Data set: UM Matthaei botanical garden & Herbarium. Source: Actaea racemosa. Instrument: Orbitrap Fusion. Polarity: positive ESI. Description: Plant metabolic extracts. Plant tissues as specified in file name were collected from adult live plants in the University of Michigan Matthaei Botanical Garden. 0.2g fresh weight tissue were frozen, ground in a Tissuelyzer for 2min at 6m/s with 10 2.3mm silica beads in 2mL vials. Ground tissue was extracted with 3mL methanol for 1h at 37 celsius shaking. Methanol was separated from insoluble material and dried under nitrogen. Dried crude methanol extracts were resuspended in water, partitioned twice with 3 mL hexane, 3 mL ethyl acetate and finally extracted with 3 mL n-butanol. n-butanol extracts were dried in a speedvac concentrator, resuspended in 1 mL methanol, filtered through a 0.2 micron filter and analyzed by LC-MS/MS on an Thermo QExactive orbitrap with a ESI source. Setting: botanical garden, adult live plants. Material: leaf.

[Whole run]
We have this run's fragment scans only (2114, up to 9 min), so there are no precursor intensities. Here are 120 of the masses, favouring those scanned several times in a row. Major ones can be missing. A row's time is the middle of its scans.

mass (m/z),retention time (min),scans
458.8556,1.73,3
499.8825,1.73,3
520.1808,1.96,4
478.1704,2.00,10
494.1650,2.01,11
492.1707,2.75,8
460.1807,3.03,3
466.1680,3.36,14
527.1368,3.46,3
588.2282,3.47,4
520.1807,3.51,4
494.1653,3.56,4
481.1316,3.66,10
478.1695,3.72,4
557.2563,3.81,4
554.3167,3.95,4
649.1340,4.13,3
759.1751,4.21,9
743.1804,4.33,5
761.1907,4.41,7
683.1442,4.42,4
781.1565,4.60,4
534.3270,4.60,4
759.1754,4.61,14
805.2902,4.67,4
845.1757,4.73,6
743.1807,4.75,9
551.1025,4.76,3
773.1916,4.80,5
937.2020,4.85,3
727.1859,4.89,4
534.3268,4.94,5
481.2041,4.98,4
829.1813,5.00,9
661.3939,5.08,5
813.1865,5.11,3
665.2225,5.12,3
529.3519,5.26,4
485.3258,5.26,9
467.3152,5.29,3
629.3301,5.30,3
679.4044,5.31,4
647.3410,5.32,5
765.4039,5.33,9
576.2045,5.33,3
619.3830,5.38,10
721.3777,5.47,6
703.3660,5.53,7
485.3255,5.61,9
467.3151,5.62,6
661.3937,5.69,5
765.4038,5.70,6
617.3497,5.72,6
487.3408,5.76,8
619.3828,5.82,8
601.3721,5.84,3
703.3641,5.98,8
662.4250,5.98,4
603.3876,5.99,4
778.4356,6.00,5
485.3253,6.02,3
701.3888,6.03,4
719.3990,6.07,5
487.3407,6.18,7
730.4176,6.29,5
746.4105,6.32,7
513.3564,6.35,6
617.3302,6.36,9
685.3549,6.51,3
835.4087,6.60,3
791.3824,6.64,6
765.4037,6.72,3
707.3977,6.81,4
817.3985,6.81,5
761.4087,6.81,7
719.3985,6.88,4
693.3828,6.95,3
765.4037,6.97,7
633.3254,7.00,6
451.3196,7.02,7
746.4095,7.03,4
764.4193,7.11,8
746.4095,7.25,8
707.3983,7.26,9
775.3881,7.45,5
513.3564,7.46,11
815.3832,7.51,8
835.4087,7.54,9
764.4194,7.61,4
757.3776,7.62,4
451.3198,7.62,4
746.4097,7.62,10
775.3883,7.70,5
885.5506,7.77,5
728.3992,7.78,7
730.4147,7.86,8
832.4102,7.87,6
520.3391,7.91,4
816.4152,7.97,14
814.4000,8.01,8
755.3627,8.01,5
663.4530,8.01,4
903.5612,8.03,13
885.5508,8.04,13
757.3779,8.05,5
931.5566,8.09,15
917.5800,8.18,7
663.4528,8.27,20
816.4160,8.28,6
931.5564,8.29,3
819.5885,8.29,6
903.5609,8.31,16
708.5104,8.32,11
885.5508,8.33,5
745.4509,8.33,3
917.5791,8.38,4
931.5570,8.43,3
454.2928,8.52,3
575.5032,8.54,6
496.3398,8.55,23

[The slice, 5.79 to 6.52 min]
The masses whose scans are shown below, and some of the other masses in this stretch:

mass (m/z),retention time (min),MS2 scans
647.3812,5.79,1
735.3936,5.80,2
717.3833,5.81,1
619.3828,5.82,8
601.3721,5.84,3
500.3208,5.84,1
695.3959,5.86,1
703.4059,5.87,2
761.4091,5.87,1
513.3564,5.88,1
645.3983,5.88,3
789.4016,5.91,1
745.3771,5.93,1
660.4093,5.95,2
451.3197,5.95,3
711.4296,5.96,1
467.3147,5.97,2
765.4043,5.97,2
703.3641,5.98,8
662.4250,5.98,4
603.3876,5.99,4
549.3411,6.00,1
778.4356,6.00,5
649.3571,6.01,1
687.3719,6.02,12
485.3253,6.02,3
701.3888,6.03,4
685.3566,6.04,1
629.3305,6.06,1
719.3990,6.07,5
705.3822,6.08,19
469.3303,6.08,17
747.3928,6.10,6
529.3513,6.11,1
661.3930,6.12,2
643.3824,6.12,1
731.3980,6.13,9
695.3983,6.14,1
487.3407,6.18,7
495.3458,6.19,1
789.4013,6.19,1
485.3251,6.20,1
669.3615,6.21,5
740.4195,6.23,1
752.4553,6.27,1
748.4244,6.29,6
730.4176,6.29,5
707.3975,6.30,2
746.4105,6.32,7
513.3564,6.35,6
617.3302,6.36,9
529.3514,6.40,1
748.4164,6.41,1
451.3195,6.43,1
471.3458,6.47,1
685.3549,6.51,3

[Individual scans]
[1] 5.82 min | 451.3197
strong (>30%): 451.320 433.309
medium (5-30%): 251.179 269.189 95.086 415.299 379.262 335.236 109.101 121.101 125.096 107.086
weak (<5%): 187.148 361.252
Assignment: Composition C30H43O3+; not identified further.
Assigned peaks: 95.086 = C7H11+ | 107.086 = C8H11+ | 109.101 = C8H13+ | 125.096 = C8H13O+ | 187.148 = C14H19+ | 251.179 = C19H23+ | 269.189 = C19H25O+ | 335.236 = C24H31O+ | 361.252 = C26H33O+ (loss of C4H10O2) | 379.262 = C26H35O2+ (loss of C4H8O) | 415.299 = C30H39O+ (loss of 2 H2O) | 433.309 = C30H41O2+ (loss of H2O) | 451.320 = C30H43O3+ precursor

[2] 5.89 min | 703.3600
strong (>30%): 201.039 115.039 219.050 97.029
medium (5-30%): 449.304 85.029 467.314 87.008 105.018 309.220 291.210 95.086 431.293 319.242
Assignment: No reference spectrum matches. Tentative formulas, best first: C38H56O10P+, score 0.17. Small ions: 115.039 C5H7O3+, 105.018 C3H5O4+, 97.029 C5H5O2+, 95.086 C7H11+, 87.008 C3H3O3+, 85.029 C4H5O2+.

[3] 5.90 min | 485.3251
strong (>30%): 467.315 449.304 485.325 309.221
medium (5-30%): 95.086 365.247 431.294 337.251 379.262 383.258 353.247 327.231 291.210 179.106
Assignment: Composition C30H45O5+; not identified further.
Assigned peaks: 95.086 = C7H11+ | 179.106 = C11H15O2+ | 291.210 = C22H27+ | 309.221 = C22H29O+ | 327.231 = C22H31O2+ | 337.251 = C24H33O+ | 353.247 = C24H33O2+ | 365.247 = C25H33O2+ | 379.262 = C26H35O2+ | 383.258 = C25H35O3+ | 431.294 = C30H39O2+ (loss of 3 H2O) | 449.304 = C30H41O3+ (loss of 2 H2O) | 467.315 = C30H43O4+ (loss of H2O) | 485.325 = C30H45O5+ precursor

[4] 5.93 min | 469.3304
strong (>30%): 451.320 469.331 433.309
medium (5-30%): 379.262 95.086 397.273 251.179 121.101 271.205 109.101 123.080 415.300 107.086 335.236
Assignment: Composition C30H45O4+; not identified further. Class: Steroids and steroid derivatives.
Assigned peaks: 95.086 = C7H11+ | 107.086 = C8H11+ | 109.101 = C8H13+ | 123.080 = C8H11O+ | 251.179 = C19H23+ | 271.205 = C19H27O+ | 335.236 = C24H31O+ | 379.262 = C26H35O2+ (loss of C4H10O2) | 397.273 = C26H37O3+ (loss of C4H8O) | 415.300 = C30H39O+ (loss of 3 H2O) | 433.309 = C30H41O2+ (loss of 2 H2O) | 451.320 = C30H43O3+ (loss of H2O) | 469.331 = C30H45O4+ precursor

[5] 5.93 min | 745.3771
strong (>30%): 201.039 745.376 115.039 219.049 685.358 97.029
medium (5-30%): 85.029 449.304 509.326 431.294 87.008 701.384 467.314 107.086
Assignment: Likely formula C38H58O13 ([M+Na]+, ion C38H58NaO13+). Class: Steroids and steroid derivatives. Another ion of the same compound would help confirm this.
Assigned peaks: 85.029 = C4H5O2+ | 87.008 = C3H3O3+ | 97.029 = C5H5O2+ | 107.086 = C8H11+ | 115.039 = C5H7O3+ | 201.039 = C8H9O6+ | 219.049 = C8H11O7+ | 685.358 = C36H54NaO11+ (loss of C2H4O2) | 745.376 = C38H58NaO13+ precursor

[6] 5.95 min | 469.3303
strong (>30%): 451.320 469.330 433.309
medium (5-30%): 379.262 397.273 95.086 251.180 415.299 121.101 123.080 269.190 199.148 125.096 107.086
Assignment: Composition C30H45O4+; not identified further. Class: Steroids and steroid derivatives.
Assigned peaks: 95.086 = C7H11+ | 107.086 = C8H11+ | 123.080 = C8H11O+ | 125.096 = C8H13O+ | 199.148 = C15H19+ | 251.180 = C19H23+ | 269.190 = C19H25O+ | 379.262 = C26H35O2+ (loss of C4H10O2) | 397.273 = C26H37O3+ (loss of C4H8O) | 415.299 = C30H39O+ (loss of 3 H2O) | 433.309 = C30H41O2+ (loss of 2 H2O) | 451.320 = C30H43O3+ (loss of H2O) | 469.330 = C30H45O4+ precursor

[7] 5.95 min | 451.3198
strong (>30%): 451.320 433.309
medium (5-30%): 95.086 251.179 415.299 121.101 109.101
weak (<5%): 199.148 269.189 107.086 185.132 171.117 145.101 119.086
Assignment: Composition C30H43O3+; not identified further.
Assigned peaks: 95.086 = C7H11+ | 107.086 = C8H11+ | 109.101 = C8H13+ | 119.086 = C9H11+ | 145.101 = C11H13+ | 171.117 = C13H15+ | 185.132 = C14H17+ | 199.148 = C15H19+ | 251.179 = C19H23+ | 269.189 = C19H25O+ | 415.299 = C30H39O+ (loss of 2 H2O) | 433.309 = C30H41O2+ (loss of H2O) | 451.320 = C30H43O3+ precursor

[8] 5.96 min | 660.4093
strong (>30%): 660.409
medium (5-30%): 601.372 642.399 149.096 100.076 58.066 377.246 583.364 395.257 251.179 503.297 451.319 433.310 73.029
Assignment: Best ion formula, uncertain: C37H58NO9+.
Assigned peaks: 58.066 = C3H8N+ | 73.029 = C3H5O2+ | 100.076 = C5H10NO+ | 149.096 = C10H13O+ | 251.179 = C19H23+ | 377.246 = C26H33O2+ | 395.257 = C26H35O3+ | 433.310 = C30H41O2+ | 583.364 = C35H51O7+ (loss of C2H7NO2) | 601.372 = C35H53O8+ (loss of C2H5NO) | 642.399 = C37H56NO8+ (loss of H2O) | 660.409 = C37H58NO9+ precursor

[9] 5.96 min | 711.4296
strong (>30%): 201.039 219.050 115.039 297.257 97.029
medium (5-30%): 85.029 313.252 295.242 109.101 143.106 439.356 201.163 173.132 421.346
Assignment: Best ion formula, uncertain: C38H63O12+.
Assigned peaks: 85.029 = C4H5O2+ | 97.029 = C5H5O2+ | 109.101 = C8H13+ | 115.039 = C5H7O3+ | 143.106 = C8H15O2+ | 173.132 = C13H17+ | 201.039 = C8H9O6+ | 201.163 = C15H21+ | 219.050 = C8H11O7+ | 295.242 = C22H31+ | 297.257 = C22H33+ | 313.252 = C22H33O+ | 421.346 = C30H45O+ | 439.356 = C30H47O2+

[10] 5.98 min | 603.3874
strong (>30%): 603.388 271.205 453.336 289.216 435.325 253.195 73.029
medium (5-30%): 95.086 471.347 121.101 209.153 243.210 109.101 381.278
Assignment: Likely formula C35H54O8 ([M+H]+, ion C35H55O8+).
Assigned peaks: 73.029 = C3H5O2+ | 95.086 = C7H11+ | 109.101 = C8H13+ | 209.153 = C13H21O2+ | 243.210 = C18H27+ | 253.195 = C19H25+ | 271.205 = C19H27O+ | 289.216 = C19H29O2+ | 381.278 = C26H37O2+ | 435.325 = C30H43O2+ | 453.336 = C30H45O3+ | 471.347 = C30H47O4+ | 603.388 = C35H55O8+ precursor

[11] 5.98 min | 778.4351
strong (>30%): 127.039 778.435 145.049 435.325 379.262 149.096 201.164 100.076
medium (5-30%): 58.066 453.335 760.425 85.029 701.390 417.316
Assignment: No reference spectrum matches. Formula: undetermined. Neutral losses: H2O to 760.425. Small ions: 100.076 C5H10NO+, 85.029 C4H5O2+, 58.066 C3H8N+.

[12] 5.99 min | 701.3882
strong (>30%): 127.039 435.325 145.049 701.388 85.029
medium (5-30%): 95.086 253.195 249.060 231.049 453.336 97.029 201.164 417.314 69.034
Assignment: Best ion formula, uncertain: C37H58NaO11+. Another ion of the same compound would help confirm this.
Assigned peaks: 69.034 = C4H5O+ | 85.029 = C4H5O2+ | 95.086 = C7H11+ | 97.029 = C5H5O2+ | 127.039 = C6H7O3+ | 145.049 = C6H9O4+ | 201.164 = C15H21+ | 231.049 = C9H11O7+ | 249.060 = C9H13O8+ | 253.195 = C19H25+ | 701.388 = C37H58NaO11+ precursor

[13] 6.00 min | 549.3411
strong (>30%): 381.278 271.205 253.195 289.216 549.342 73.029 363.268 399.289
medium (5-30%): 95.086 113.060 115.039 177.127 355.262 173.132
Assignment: Best ion formula, uncertain: C31H49O8+.
Assigned peaks: 73.029 = C3H5O2+ | 95.086 = C7H11+ | 113.060 = C6H9O2+ | 115.039 = C5H7O3+ | 173.132 = C13H17+ | 177.127 = C12H17O+ | 253.195 = C19H25+ | 271.205 = C19H27O+ | 289.216 = C19H29O2+ | 355.262 = C24H35O2+ | 381.278 = C26H37O2+ | 399.289 = C26H39O3+ | 549.342 = C31H49O8+ precursor

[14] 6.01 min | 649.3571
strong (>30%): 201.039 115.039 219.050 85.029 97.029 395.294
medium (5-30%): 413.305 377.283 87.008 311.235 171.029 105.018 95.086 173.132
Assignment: Best ion formula, uncertain: C35H53O11+.
Assigned peaks: 85.029 = C4H5O2+ | 87.008 = C3H3O3+ | 95.086 = C7H11+ | 97.029 = C5H5O2+ | 105.018 = C3H5O4+ | 115.039 = C5H7O3+ | 171.029 = C7H7O5+ | 173.132 = C13H17+ | 201.039 = C8H9O6+ | 219.050 = C8H11O7+ | 377.283 = C27H37O+ | 395.294 = C27H39O2+ | 413.305 = C27H41O3+

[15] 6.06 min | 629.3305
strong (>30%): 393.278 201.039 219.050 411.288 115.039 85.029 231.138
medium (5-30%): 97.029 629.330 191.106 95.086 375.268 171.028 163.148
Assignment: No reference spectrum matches. Tentative formulas, best first: C28H54O13P+, score 0.40; C35H49O10+, score 0.24. Small ions: 163.148 C12H19+, 115.039 C5H7O3+, 97.029 C5H5O2+, 95.086 C7H11+, 85.029 C4H5O2+.

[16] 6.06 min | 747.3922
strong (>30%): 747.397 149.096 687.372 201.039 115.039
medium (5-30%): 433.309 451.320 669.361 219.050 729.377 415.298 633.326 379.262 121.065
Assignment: Likely formula C40H58O13 ([M+H]+, ion C40H59O13+). Class: Steroids and steroid derivatives.
Assigned peaks: 115.039 = C5H7O3+ | 121.065 = C8H9O+ | 149.096 = C10H13O+ | 201.039 = C8H9O6+ | 219.050 = C8H11O7+ | 379.262 = C26H35O2+ | 415.298 = C30H39O+ | 433.309 = C30H41O2+ | 451.320 = C30H43O3+ | 633.326 = C34H49O11+ | 669.361 = C38H53O10+ (loss of C2H6O3) | 687.372 = C38H55O11+ (loss of C2H4O2) | 747.397 = C40H59O13+ precursor

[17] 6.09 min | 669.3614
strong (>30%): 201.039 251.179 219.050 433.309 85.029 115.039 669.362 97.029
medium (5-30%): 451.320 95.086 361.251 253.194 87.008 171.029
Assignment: Best ion formula, uncertain: C36H54NaO10+. Another ion of the same compound would help confirm this.
Assigned peaks: 85.029 = C4H5O2+ | 87.008 = C3H3O3+ | 95.086 = C7H11+ | 97.029 = C5H5O2+ | 115.039 = C5H7O3+ | 171.029 = C7H7O5+ | 201.039 = C8H9O6+ | 219.050 = C8H11O7+ | 251.179 = C19H23+ | 669.362 = C36H54NaO10+ precursor

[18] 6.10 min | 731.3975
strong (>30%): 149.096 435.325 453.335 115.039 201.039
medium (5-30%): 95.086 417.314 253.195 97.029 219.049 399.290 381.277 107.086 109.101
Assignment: Best ion formula, uncertain: C40H59O12+.
Assigned peaks: 95.086 = C7H11+ | 97.029 = C5H5O2+ | 107.086 = C8H11+ | 109.101 = C8H13+ | 115.039 = C5H7O3+ | 149.096 = C10H13O+ | 201.039 = C8H9O6+ | 219.049 = C8H11O7+ | 253.195 = C19H25+ | 381.277 = C26H37O2+ | 399.290 = C26H39O3+ | 417.314 = C30H41O+ | 435.325 = C30H43O2+ | 453.335 = C30H45O3+

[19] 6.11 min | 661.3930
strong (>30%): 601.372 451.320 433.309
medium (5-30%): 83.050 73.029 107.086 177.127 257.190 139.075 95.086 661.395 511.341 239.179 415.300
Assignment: Likely formula C37H56O10 ([M+H]+, ion C37H57O10+).
Assigned peaks: 73.029 = C3H5O2+ | 83.050 = C5H7O+ | 95.086 = C7H11+ | 107.086 = C8H11+ | 139.075 = C8H11O2+ | 177.127 = C12H17O+ | 239.179 = C18H23+ | 257.190 = C18H25O+ | 433.309 = C30H41O2+ | 451.320 = C30H43O3+ | 511.341 = C32H47O5+ | 601.372 = C35H53O8+ (loss of C2H4O2) | 661.395 = C37H57O10+ precursor

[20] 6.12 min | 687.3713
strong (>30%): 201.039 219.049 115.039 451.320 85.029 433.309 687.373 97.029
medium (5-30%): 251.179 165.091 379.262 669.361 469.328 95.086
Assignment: Best ion formula, uncertain: C38H55O11+.
Assigned peaks: 85.029 = C4H5O2+ | 95.086 = C7H11+ | 97.029 = C5H5O2+ | 115.039 = C5H7O3+ | 165.091 = C10H13O2+ | 201.039 = C8H9O6+ | 219.049 = C8H11O7+ | 251.179 = C19H23+ | 379.262 = C26H35O2+ | 433.309 = C30H41O2+ | 451.320 = C30H43O3+ | 669.361 = C38H53O10+ (loss of H2O) | 687.373 = C38H55O11+ precursor

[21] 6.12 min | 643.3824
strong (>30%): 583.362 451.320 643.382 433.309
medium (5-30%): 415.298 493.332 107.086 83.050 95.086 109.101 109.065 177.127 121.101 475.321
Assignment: Appears at about the same time as scan 19, and the two masses fit one molecule, C37H56O10, as [M+H]+ there and [M+H-H2O]+ here. The ion is then C37H55O9+.
Assigned peaks: 83.050 = C5H7O+ | 95.086 = C7H11+ | 107.086 = C8H11+ | 109.065 = C7H9O+ | 109.101 = C8H13+ | 177.127 = C12H17O+ | 415.298 = C30H39O+ | 433.309 = C30H41O2+ | 451.320 = C30H43O3+ | 475.321 = C32H43O3+ | 493.332 = C32H45O4+ | 583.362 = C35H51O7+ (loss of C2H4O2) | 643.382 = C37H55O9+ precursor

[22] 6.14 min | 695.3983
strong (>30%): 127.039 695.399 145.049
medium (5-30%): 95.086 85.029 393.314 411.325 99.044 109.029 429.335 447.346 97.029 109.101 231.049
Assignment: Best ion formula, uncertain: C37H59O12+.
Assigned peaks: 85.029 = C4H5O2+ | 95.086 = C7H11+ | 97.029 = C5H5O2+ | 99.044 = C5H7O2+ | 109.029 = C6H5O2+ | 109.101 = C8H13+ | 127.039 = C6H7O3+ | 145.049 = C6H9O4+ | 231.049 = C9H11O7+ | 393.314 = C28H41O+ | 411.325 = C28H43O2+ | 429.335 = C28H45O3+ | 447.346 = C28H47O4+ | 695.399 = C37H59O12+ precursor

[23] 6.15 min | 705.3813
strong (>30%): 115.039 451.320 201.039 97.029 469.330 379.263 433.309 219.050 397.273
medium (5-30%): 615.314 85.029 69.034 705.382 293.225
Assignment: Likely formula C38H56O12 ([M+H]+, ion C38H57O12+).
Assigned peaks: 69.034 = C4H5O+ | 85.029 = C4H5O2+ | 97.029 = C5H5O2+ | 115.039 = C5H7O3+ | 201.039 = C8H9O6+ | 219.050 = C8H11O7+ | 293.225 = C22H29+ | 379.263 = C26H35O2+ | 397.273 = C26H37O3+ | 433.309 = C30H41O2+ | 451.320 = C30H43O3+ | 469.330 = C30H45O4+ | 615.314 = C34H47O10+ (loss of C4H10O2) | 705.382 = C38H57O12+ precursor

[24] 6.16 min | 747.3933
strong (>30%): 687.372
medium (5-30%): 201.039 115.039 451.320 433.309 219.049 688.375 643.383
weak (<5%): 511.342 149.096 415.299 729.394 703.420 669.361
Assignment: Likely formula C40H58O13 ([M+H]+, ion C40H59O13+). Class: Steroids and steroid derivatives.
Assigned peaks: 115.039 = C5H7O3+ | 149.096 = C10H13O+ | 201.039 = C8H9O6+ | 219.049 = C8H11O7+ | 415.299 = C30H39O+ | 433.309 = C30H41O2+ | 451.320 = C30H43O3+ | 511.342 = C32H47O5+ | 643.383 = C37H55O9+ | 687.372 = C38H55O11+ (loss of C2H4O2)

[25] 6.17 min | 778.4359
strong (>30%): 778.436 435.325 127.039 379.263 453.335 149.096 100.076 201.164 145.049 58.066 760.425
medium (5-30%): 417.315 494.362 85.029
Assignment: Best ion formula, uncertain: C39H65NNaO13+. Another ion of the same compound would help confirm this.
Assigned peaks: 58.066 = C3H8N+ | 85.029 = C4H5O2+ | 100.076 = C5H10NO+ | 127.039 = C6H7O3+ | 145.049 = C6H9O4+ | 149.096 = C10H13O+ | 201.164 = C15H21+ | 760.425 = C39H63NNaO12+ (loss of H2O) | 778.436 = C39H65NNaO13+ precursor

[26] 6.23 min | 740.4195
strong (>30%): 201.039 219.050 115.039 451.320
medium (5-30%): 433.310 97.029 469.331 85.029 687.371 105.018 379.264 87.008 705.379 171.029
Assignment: Likely formula C38H58O13 ([M+NH4]+, ion C38H62NO13+). Class: Steroids and steroid derivatives.
Assigned peaks: 85.029 = C4H5O2+ | 87.008 = C3H3O3+ | 97.029 = C5H5O2+ | 105.018 = C3H5O4+ | 115.039 = C5H7O3+ | 171.029 = C7H7O5+ | 201.039 = C8H9O6+ | 219.050 = C8H11O7+ | 379.264 = C26H35O2+ | 451.320 = C30H43O3+ | 469.331 = C30H45O4+ | 687.371 = C38H55O11+ (loss of 2 H2O + NH3)

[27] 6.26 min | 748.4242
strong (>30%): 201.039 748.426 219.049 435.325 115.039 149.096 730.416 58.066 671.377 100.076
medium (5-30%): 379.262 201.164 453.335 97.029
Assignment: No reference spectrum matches. Tentative formulas, best first: C38H63NNaO12+, score 0.54; C40H62NO12+, score 0.31. The first would be C38H63NO12 as [M+Na]+. Under C38H63NNaO12+: peaks explained: 730.416 C38H61NNaO11+, 219.049 C8H11O7+, 201.164 C15H21+, 201.039 C8H9O6+, 149.096 C10H13O+, 115.039 C5H7O3+, 100.076 C5H10NO+, 97.029 C5H5O2+, 58.066 C3H8N+. Neutral losses: H2O to 730.416.

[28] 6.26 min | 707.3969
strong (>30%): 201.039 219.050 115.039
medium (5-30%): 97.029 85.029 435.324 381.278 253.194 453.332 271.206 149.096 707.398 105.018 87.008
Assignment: Likely formula C38H58O12 ([M+H]+, ion C38H59O12+). Class: Steroids and steroid derivatives.
Ranked candidates for C38H58O12 [M+H]+: CC1C2OC(C)(C)C(O)C2(O)OC2CC3(C)C4CCC5C(C)(C)C(OC6OCC(O)C(O)C6OC(=O)CC(=O)O)CCC56CC46CCC3(C)C21: 9% | CC1CC2OC3(OC2C(C)(C)O)C1C1(C)CCC24CC25CCC(OC2OCC(O)C(O)C2OC(=O)CC(=O)O)C(C)(C)C5CCC4C1(C)C3O (in silico): 7% | something else: 84%
Assigned peaks: 85.029 = C4H5O2+ | 87.008 = C3H3O3+ | 97.029 = C5H5O2+ | 105.018 = C3H5O4+ | 115.039 = C5H7O3+ | 149.096 = C10H13O+ | 201.039 = C8H9O6+ | 219.050 = C8H11O7+ | 253.194 = C19H25+ | 271.206 = C19H27O+ | 381.278 = C26H37O2+ | 435.324 = C30H43O2+ | 707.398 = C38H59O12+ precursor

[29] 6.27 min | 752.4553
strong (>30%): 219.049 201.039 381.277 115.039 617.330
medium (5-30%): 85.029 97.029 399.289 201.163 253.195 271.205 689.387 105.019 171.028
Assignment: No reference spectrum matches. Tentative formulas, best first: C38H67NNaO12+, score 0.12. Small ions: 115.039 C5H7O3+, 105.019 C3H5O4+, 97.029 C5H5O2+, 85.029 C4H5O2+.

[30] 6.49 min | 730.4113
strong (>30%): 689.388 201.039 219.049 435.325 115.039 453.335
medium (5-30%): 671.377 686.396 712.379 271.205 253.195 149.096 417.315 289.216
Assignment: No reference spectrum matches. Formula: undetermined. Small ions: 115.039 C5H7O3+.

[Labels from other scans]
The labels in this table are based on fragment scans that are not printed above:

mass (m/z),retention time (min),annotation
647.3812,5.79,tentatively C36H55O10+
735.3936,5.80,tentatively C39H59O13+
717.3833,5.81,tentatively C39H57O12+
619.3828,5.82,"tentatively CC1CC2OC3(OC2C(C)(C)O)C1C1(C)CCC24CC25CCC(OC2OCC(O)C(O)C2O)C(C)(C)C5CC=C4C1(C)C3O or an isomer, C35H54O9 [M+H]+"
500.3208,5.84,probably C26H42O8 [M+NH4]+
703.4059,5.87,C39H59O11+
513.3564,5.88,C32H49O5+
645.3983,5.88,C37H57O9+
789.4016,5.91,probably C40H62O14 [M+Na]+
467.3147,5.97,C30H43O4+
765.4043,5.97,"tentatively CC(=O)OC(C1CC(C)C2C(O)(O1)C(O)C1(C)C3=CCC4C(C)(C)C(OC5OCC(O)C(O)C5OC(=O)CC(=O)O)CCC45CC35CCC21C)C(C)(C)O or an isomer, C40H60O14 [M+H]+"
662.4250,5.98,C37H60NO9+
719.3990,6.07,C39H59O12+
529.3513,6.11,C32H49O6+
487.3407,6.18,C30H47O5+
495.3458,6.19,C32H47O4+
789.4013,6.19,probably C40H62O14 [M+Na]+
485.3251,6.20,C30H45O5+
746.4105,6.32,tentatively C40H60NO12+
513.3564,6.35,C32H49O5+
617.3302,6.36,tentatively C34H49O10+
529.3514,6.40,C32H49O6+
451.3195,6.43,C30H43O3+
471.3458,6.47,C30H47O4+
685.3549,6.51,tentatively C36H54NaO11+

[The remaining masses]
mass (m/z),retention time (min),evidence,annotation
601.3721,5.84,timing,probably [M+H-H2O]+ of the molecule that gives 619.3828 (C35H54O9)
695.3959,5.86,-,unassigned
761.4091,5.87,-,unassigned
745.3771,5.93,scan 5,probably C38H58O13 [M+Na]+
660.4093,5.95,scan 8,tentatively C37H58NO9+
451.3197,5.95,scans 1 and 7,C30H43O3+
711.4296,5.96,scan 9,tentatively C38H63O12+
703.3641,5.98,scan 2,unassigned
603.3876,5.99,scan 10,probably C35H54O8 [M+H]+
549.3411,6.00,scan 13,tentatively C31H49O8+
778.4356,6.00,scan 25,tentatively C39H65NNaO13+
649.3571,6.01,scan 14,tentatively C35H53O11+
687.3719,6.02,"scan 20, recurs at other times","tentatively C38H55O11+ (perhaps background, or a peak's tail)"
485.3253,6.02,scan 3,C30H45O5+
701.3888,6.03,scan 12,tentatively C37H58NaO11+
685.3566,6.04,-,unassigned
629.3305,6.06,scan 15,unassigned
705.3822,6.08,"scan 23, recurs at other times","probably C38H56O12 [M+H]+ (perhaps background, or a peak's tail)"
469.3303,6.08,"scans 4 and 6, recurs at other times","C30H45O4+ (perhaps background, or a peak's tail)"
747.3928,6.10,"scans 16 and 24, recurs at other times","probably C40H58O13 [M+H]+ (perhaps background, or a peak's tail)"
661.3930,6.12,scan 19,probably C37H56O10 [M+H]+
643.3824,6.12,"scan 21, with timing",probably [M+H-H2O]+ of the molecule that gives 661.3930 (C37H56O10)
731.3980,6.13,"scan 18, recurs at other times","tentatively C40H59O12+ (perhaps background, or a peak's tail)"
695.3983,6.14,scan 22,tentatively C37H59O12+
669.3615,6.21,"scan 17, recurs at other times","tentatively C36H54NaO10+ (perhaps background, or a peak's tail)"
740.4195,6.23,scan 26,probably C38H58O13 [M+NH4]+
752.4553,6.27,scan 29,unassigned
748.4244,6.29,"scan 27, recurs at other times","unassigned (perhaps background, or a peak's tail)"
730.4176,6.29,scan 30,unassigned
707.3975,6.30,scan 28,probably C38H58O12 [M+H]+
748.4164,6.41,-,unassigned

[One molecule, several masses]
- At 5.82 min, 2 masses probably come from one molecule, tentatively CC1CC2OC3(OC2C(C)(C)O)C1C1(C)CCC24CC25CCC(OC2OCC(O)C(O)C2O)C(C)(C)C5CC=C4C1(C)C3O or an isomer (C35H54O9): 619.3828 [M+H]+ and 601.3721 [M+H-H2O]+.
- At 6.12 min, 2 masses probably come from one molecule, C37H56O10: 661.3930 [M+H]+ and 643.3824 [M+H-H2O]+.